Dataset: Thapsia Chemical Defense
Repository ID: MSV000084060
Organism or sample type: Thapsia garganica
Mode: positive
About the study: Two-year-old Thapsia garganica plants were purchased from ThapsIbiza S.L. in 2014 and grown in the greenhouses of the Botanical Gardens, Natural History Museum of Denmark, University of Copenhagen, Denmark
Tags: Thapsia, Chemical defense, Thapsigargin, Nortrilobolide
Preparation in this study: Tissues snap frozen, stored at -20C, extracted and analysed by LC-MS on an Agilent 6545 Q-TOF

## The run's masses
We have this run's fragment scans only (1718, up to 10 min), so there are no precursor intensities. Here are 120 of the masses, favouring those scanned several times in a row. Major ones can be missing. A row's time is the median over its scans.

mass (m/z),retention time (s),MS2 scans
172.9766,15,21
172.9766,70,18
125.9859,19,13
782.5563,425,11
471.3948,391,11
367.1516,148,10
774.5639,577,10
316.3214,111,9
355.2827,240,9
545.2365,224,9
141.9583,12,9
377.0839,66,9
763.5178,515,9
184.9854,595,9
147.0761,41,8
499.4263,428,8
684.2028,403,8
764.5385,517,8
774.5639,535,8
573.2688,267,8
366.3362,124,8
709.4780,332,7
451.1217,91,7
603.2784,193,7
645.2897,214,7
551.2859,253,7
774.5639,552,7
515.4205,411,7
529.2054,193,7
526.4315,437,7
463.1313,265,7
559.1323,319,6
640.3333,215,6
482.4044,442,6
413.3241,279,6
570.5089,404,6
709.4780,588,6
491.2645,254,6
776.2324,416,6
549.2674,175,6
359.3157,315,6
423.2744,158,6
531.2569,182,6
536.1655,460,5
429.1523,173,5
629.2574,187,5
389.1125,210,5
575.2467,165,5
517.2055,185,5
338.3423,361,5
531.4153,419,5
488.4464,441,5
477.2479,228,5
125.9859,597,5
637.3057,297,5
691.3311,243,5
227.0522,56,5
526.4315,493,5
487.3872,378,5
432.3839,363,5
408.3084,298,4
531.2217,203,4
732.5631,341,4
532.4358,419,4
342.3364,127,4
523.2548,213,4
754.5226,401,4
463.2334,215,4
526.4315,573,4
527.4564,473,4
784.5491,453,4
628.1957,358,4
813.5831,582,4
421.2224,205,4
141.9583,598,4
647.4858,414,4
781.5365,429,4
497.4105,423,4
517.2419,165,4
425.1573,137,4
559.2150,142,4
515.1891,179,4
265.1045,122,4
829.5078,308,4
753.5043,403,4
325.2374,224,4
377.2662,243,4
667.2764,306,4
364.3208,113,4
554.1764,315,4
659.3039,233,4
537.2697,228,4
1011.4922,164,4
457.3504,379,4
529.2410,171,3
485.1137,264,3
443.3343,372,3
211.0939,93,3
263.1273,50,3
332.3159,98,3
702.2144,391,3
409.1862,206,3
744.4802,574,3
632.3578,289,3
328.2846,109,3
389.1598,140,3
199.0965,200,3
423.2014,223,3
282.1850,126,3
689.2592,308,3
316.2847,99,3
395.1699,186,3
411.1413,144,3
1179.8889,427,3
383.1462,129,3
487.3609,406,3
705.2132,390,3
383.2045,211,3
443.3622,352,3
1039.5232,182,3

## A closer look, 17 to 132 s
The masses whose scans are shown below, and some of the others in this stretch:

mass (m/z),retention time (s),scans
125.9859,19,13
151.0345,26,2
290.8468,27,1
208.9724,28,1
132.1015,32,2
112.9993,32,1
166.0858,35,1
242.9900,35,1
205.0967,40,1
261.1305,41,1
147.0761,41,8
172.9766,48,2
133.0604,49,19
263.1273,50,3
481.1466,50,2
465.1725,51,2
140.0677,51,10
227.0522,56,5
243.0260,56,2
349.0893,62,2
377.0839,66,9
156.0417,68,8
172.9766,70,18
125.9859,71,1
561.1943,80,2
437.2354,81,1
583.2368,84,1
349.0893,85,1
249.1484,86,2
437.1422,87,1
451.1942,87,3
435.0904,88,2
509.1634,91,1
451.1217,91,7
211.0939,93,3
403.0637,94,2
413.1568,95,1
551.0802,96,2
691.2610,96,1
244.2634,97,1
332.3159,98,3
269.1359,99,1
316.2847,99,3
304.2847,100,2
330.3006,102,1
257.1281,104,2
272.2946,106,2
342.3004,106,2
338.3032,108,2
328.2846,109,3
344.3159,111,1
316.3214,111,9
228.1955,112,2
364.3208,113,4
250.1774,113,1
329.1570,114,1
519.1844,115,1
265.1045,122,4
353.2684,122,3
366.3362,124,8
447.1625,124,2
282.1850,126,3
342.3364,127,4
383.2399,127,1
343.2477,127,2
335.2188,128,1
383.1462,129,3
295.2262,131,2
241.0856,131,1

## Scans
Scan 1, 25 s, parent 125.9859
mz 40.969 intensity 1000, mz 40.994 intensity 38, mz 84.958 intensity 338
Likely inorganic or metal-containing ion. This scan alone may not settle the call.

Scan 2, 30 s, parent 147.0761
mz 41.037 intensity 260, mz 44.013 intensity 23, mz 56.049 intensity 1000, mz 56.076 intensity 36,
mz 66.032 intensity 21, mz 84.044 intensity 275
Likely Glutamine, NC(=O)CCC(N)C(=O)O (C5H10N2O3, [M+H]+). Class: Carboxylic acids and derivatives.
Possible structures for C5H10N2O3 [M+H]+ (probability): Glutamine, NC(=O)CCC(N)C(=O)O 0.88; not listed 0.12
Peak assignments: 56.049 = C3H6N+ loss of C2H5NO3; 84.044 = C4H6NO+ loss of CH5NO2

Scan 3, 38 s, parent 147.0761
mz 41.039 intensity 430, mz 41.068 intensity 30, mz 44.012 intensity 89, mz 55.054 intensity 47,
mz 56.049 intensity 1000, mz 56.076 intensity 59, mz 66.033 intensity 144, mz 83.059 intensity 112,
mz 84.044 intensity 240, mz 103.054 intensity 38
Likely Glutamine, NC(=O)CCC(N)C(=O)O (C5H10N2O3, [M+H]+). Class: Carboxylic acids and derivatives.
Possible structures for C5H10N2O3 [M+H]+ (probability): Glutamine, NC(=O)CCC(N)C(=O)O 0.86; not listed 0.14
Peak assignments: 41.039 = C3H5+; 44.012 = CH2NO+; 55.054 = C4H7+ loss of CH4N2O3; 56.049 = C3H6N+ loss of C2H5NO3; 66.033 = C4H4N+; 84.044 = C4H6NO+ loss of CH5NO2

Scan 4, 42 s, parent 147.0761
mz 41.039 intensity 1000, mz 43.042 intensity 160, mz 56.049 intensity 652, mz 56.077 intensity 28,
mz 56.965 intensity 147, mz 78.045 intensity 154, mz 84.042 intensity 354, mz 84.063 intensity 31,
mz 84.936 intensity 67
Likely Glutamine, NC(=O)CCC(N)C(=O)O (C5H10N2O3, [M+H]+). This scan alone may not settle the call.
Possible structures for C5H10N2O3 [M+H]+ (probability): Glutamine, NC(=O)CCC(N)C(=O)O 0.87; not listed 0.13
Peak assignments: 41.039 = C3H5+; 56.049 = C3H6N+ loss of C2H5NO3

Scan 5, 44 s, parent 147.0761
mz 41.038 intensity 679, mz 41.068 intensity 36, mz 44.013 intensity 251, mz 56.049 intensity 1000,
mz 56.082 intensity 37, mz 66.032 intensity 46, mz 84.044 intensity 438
Likely Glutamine, NC(=O)CCC(N)C(=O)O (C5H10N2O3, [M+H]+). Class: Carboxylic acids and derivatives.
Possible structures for C5H10N2O3 [M+H]+ (probability): Glutamine, NC(=O)CCC(N)C(=O)O 0.88; not listed 0.12
Peak assignments: 41.038 = C3H5+; 44.013 = CH2NO+; 56.049 = C3H6N+ loss of C2H5NO3; 84.044 = C4H6NO+ loss of CH5NO2

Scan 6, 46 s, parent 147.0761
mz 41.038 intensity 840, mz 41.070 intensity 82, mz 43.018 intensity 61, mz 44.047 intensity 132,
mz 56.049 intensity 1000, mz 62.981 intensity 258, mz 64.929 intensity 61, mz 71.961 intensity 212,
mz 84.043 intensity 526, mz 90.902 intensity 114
Likely Glutamine, NC(=O)CCC(N)C(=O)O (C5H10N2O3, [M+H]+). Class: Carboxylic acids and derivatives.
Possible structures for C5H10N2O3 [M+H]+ (probability): Glutamine, NC(=O)CCC(N)C(=O)O 0.85; not listed 0.15
Peak assignments: 41.038 = C3H5+; 43.018 = C2H3O+; 56.049 = C3H6N+ loss of C2H5NO3; 84.043 = C4H6NO+ loss of CH5NO2

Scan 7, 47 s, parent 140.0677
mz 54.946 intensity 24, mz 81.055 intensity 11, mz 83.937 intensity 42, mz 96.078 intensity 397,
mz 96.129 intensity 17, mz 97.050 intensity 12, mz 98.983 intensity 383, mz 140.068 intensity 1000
Ion formula probably C5H11NNaO2+. This scan alone may not settle the call.

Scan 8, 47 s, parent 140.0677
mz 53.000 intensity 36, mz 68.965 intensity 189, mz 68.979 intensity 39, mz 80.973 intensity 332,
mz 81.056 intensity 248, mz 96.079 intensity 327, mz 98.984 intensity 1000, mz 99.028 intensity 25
Ion formula probably C5H11NNaO2+. This scan alone may not settle the call. Much of the strong signal is not assigned to this ion.

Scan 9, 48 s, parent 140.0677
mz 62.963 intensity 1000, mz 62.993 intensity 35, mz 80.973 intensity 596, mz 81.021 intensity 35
Likely inorganic or metal-containing ion. This scan alone may not settle the call.

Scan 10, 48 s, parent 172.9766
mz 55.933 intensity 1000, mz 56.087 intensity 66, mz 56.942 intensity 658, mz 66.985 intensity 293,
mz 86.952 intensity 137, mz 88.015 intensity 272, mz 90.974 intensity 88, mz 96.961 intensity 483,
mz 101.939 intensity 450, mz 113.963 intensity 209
Likely inorganic or metal-containing ion.

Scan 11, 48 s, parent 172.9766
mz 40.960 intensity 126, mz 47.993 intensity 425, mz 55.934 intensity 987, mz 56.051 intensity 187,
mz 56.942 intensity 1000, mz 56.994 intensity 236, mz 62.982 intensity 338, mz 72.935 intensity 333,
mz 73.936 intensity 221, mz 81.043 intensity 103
Likely inorganic or metal-containing ion.

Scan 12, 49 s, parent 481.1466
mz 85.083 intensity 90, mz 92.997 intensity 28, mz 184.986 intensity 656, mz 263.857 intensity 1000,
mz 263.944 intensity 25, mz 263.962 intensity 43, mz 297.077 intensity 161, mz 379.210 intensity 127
Ion formula probably C21H30KO10+. Another ion of the same compound would help confirm this. Much of the strong signal is not assigned to this ion.

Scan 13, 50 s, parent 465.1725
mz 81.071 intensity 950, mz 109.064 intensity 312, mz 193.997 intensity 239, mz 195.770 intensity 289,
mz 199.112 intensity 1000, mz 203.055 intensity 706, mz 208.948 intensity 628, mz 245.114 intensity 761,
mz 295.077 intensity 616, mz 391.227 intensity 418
Ion formula probably C21H30NaO10+. This scan alone may not settle the call.
Peak assignments: 81.071 = C6H9+; 109.064 = C7H9O+; 199.112 = C14H15O+; 203.055 = C8H11O6+; 245.114 = C13H18NaO3+; 295.077 = C12H16NaO7+

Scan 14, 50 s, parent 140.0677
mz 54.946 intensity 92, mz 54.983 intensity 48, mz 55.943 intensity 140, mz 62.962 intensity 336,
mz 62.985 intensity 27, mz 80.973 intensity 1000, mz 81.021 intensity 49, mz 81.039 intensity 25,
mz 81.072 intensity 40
Likely inorganic or metal-containing ion. This scan alone may not settle the call.

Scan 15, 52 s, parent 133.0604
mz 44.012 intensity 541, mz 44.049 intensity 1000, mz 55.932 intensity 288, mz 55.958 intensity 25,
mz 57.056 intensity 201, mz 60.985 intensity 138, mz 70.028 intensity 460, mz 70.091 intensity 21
Ion formula probably C4H9N2O3+.
Peak assignments: 44.012 = CH2NO+ loss of C3H7NO2; 44.049 = C2H6N+ loss of C2H3NO3; 70.028 = C3H4NO+ loss of CH5NO2

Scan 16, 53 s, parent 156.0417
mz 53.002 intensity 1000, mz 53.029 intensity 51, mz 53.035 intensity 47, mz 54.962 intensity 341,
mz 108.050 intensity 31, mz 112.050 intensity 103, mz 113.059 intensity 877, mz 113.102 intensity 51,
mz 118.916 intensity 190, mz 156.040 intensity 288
Composition C3H11NO4P+; not identified further. This scan alone may not settle the call.

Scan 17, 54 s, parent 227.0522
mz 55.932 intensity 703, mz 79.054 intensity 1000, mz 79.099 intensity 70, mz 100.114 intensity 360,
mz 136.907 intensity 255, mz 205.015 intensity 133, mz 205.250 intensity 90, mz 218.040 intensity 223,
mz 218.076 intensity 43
Ion formula probably C8H12NaO6+. This scan alone may not settle the call. Much of the strong signal is not assigned to this ion.

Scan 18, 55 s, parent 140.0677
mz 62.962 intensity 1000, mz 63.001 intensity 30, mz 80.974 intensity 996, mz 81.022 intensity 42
Likely inorganic or metal-containing ion. This scan alone may not settle the call.

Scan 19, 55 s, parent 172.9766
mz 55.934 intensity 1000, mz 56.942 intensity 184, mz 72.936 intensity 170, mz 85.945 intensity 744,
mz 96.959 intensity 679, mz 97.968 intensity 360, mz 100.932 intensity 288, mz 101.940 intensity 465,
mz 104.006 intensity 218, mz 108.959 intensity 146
Likely inorganic or metal-containing ion.

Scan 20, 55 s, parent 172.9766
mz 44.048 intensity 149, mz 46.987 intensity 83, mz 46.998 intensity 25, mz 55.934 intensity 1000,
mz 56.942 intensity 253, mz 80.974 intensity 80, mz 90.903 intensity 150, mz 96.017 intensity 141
Likely inorganic or metal-containing ion.

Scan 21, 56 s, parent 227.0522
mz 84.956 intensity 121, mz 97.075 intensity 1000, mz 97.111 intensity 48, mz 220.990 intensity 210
Ion formula probably C8H12NaO6+. This scan alone may not settle the call. Much of the strong signal is not assigned to this ion.

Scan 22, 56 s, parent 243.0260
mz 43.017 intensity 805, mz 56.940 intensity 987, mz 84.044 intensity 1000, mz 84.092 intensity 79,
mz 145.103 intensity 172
Fragments with one fitting formula: 84.044 C4H6NO+, 43.017 C2H3O+. Commonly read as 84.044 (glutamate or glutamine fragment), though other structures fit. No confident formula. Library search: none.

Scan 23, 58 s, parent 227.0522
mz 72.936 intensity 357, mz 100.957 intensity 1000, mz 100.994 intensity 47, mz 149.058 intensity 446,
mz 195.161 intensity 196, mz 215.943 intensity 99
Ion formula probably C8H12NaO6+. This scan alone may not settle the call. Much of the strong signal is not assigned to this ion.

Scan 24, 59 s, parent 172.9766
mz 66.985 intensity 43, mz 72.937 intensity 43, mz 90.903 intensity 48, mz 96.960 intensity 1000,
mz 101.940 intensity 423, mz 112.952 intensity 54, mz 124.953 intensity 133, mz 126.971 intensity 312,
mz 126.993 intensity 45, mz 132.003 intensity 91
Likely inorganic or metal-containing ion.

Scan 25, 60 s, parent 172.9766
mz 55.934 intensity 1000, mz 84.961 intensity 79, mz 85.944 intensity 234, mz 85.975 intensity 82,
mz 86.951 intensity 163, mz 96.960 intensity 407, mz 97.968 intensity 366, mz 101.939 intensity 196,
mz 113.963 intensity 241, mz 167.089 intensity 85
Likely inorganic or metal-containing ion.

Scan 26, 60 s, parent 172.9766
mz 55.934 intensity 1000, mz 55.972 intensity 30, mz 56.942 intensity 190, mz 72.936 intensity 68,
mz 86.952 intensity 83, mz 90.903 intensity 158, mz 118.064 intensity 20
Likely inorganic or metal-containing ion.

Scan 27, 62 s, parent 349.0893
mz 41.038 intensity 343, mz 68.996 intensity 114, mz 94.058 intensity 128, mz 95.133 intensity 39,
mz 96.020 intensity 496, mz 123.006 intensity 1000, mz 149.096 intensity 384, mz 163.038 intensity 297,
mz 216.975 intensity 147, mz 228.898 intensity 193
C15H18NaO8+; most likely C15H18O8 as [M+Na]+. No structure assigned. This scan alone may not settle the call.
Possible structures for C15H18O8 [M+Na]+ (probability): O=C(O)C=Cc1ccccc1OC1OC(CO)C(O)C(O)C1O 0.07; O=C(C=Cc1ccccc1O)OC1OC(CO)C(O)C(O)C1O 0.05; Coumaroyl Hexoside, O=C(C=Cc1ccc(O)cc1)OC1OC(CO)C(O)C(O)C1O 0.04; not listed 0.84
Peak assignments: 41.038 = C3H5+; 68.996 = C3HO2+; 96.020 = C5H4O2+•; 123.006 = C4H4NaO3+; 149.096 = C10H13O+; 163.038 = C9H7O3+

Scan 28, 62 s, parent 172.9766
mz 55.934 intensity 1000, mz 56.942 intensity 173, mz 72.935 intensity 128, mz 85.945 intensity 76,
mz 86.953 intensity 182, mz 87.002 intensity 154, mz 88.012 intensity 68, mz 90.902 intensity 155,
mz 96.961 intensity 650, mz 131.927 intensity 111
Likely inorganic or metal-containing ion.

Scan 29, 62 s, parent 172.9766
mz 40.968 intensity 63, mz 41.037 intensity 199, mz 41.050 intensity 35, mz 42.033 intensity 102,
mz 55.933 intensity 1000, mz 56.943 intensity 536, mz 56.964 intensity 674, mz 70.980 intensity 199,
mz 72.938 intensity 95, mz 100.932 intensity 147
Likely inorganic or metal-containing ion.

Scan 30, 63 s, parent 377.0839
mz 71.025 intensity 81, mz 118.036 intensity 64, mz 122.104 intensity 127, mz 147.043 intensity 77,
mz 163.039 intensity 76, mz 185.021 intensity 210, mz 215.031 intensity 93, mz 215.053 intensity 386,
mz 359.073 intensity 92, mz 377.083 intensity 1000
[M+Na]+ of C16H18O9; a weak lead is Chlorogenic Acid, O=C(C=Cc1ccc(O)c(O)c1)OC1CC(O)(C(=O)O)CC(O)C1O or something close to it.
Possible structures for C16H18O9 [M+Na]+ (probability): Chlorogenic Acid, O=C(C=Cc1ccc(O)c(O)c1)OC1CC(O)(C(=O)O)CC(O)C1O 0.29; O=C(C=Cc1ccc(O)c(O)c1)OC1CC(O)CC(O)(C(=O)O)C1O 0.05; 1-Caffeoylquinic acid, O=C(C=Cc1ccc(O)c(O)c1)OC1(C(=O)O)CC(O)C(O)C(O)C1 0.04; O=C(C=Cc1ccc(O)c(O)c1)OC1CC(O)C(O)C(C(=O)O)C1O 0.04; not listed 0.58
Peak assignments: 147.043 = C9H7O2+; 163.039 = C9H7O3+; 185.021 = C9H6NaO3+; 215.031 = C10H8NaO4+; 215.053 = C7H12NaO6+; 359.073 = C16H16NaO8+ loss of H2O; 377.083 = C16H18NaO9+ (precursor)

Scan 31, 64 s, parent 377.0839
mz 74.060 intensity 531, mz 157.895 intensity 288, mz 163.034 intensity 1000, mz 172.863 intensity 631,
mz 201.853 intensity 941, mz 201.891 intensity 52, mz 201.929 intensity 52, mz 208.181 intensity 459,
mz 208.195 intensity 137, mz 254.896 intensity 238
Composition C16H18NaO9+; not identified further. This scan alone may not settle the call. Much of the strong signal is not assigned to this ion.

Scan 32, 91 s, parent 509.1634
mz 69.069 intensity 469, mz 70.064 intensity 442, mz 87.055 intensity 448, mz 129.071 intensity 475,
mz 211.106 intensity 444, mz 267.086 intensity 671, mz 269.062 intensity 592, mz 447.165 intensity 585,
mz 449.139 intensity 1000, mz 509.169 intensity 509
Mass differences fit C2H4O2 to 449.139. Fragments with one fitting formula: 129.071 C10H9+, 87.055 C3H7N2O+, 70.064 C4H8N+, 69.069 C5H9+. Commonly read as 70.064 (proline immonium), though other structures fit. No confident formula. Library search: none.

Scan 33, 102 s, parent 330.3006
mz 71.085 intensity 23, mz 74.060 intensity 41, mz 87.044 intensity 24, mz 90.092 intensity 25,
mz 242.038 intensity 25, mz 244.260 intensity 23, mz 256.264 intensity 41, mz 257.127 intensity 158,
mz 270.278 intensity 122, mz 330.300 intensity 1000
Ion formula probably C19H40NO3+.
Possible structures for C19H36O3 [M+NH4]+ (probability): 3-oxo-nonadecanoic acid, CCCCCCCCCCCCCCCCC(=O)CC(=O)O 0.14; not listed 0.86
Peak assignments: 71.085 = C5H11+; 74.060 = C3H8NO+; 87.044 = C4H7O2+; 90.092 = C4H12NO+; 256.264 = C16H34NO+ loss of C3H6O2; 270.278 = C17H36NO+ loss of C2H4O2; 330.300 = C19H40NO3+ (precursor)

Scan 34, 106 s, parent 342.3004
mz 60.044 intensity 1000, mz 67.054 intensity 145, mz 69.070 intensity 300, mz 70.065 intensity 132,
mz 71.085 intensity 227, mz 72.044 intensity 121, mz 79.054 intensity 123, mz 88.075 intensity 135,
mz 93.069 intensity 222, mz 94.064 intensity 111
C20H40NO3+; most likely C20H39NO3 as [M+H]+. No structure assigned.
Peak assignments: 60.044 = C2H6NO+; 67.054 = C5H7+; 69.070 = C5H9+; 70.065 = C4H8N+; 71.085 = C5H11+; 72.044 = C3H6NO+; 79.054 = C6H7+; 88.075 = C4H10NO+; 93.069 = C7H9+; 94.064 = C6H8N+

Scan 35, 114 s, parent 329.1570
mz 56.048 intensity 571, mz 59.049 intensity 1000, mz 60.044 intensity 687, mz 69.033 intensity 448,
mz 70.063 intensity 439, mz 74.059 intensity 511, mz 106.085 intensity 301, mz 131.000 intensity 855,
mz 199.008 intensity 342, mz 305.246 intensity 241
Fragments with one fitting formula: 106.085 C4H12NO2+, 74.059 C3H8NO+, 60.044 C2H6NO+, 59.049 C3H7O+. No confident formula. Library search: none.

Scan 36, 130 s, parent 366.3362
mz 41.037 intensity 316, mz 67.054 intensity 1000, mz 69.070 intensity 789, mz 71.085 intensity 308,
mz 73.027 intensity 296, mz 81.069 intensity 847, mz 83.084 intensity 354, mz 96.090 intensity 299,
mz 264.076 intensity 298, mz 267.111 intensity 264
Ion formula probably C23H44NO2+.
Peak assignments: 41.037 = C3H5+; 67.054 = C5H7+; 69.070 = C5H9+; 71.085 = C5H11+; 73.027 = C3H5O2+; 81.069 = C6H9+

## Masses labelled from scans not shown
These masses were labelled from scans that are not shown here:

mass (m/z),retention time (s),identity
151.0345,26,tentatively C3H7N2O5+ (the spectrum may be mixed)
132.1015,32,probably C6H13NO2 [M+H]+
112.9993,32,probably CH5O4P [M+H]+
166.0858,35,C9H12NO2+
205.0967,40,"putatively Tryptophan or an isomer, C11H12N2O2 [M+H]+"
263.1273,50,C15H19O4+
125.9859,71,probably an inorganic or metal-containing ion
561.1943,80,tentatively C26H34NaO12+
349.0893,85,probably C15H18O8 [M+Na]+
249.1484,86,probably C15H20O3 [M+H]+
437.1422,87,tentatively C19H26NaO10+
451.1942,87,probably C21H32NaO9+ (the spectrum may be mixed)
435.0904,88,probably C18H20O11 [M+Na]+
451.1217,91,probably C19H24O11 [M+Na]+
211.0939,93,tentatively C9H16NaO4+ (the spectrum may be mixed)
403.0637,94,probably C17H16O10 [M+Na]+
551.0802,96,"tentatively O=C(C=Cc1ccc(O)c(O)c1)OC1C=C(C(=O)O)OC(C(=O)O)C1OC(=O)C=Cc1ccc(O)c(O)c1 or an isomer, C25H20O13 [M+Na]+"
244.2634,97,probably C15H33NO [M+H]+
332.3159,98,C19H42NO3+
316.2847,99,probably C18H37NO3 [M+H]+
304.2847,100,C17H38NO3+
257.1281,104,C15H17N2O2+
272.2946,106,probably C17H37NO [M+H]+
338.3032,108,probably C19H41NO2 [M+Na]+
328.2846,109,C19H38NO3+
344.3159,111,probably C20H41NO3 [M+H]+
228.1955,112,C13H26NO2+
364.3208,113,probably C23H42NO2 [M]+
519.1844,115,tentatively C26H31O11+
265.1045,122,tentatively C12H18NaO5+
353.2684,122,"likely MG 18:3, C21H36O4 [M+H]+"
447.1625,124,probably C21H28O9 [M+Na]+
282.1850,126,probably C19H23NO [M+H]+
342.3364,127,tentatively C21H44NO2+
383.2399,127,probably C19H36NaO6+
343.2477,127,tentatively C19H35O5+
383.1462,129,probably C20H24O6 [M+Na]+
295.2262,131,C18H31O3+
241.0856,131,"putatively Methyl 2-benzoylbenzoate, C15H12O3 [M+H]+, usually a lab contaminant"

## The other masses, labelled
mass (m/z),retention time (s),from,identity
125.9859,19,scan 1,probably an inorganic or metal-containing ion
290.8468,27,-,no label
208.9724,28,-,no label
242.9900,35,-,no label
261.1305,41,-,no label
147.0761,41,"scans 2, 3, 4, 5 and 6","likely Glutamine, C5H10N2O3 [M+H]+"
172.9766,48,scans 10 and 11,probably an inorganic or metal-containing ion
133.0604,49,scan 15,tentatively C4H9N2O3+
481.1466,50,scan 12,tentatively C21H30KO10+ (the spectrum may be mixed)
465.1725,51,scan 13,tentatively C21H30NaO10+
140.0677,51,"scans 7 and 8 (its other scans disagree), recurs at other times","tentatively C5H11NNaO2+ (perhaps background, or a peak's tail)"
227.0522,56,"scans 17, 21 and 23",tentatively C8H12NaO6+ (the spectrum may be mixed)
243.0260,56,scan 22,no label
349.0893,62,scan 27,probably C15H18O8 [M+Na]+
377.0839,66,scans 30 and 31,"tentatively Chlorogenic Acid or an isomer, C16H18O9 [M+Na]+"
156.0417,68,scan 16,probably C3H11NO4P+
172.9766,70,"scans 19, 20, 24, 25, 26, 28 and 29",probably an inorganic or metal-containing ion
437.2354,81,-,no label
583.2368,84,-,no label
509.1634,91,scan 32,no label
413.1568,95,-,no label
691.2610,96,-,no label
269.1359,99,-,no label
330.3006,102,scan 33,tentatively C19H40NO3+
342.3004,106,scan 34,probably C20H39NO3 [M+H]+
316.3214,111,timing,probably [M+H]+ of the molecule that gives 338.3032 (C19H41NO2)
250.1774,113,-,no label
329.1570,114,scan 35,no label
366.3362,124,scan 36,tentatively C23H44NO2+
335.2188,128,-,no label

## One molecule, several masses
- At 108 s, 2 masses probably come from one molecule, C19H41NO2: 338.3032 [M+Na]+ and 316.3214 [M+H]+.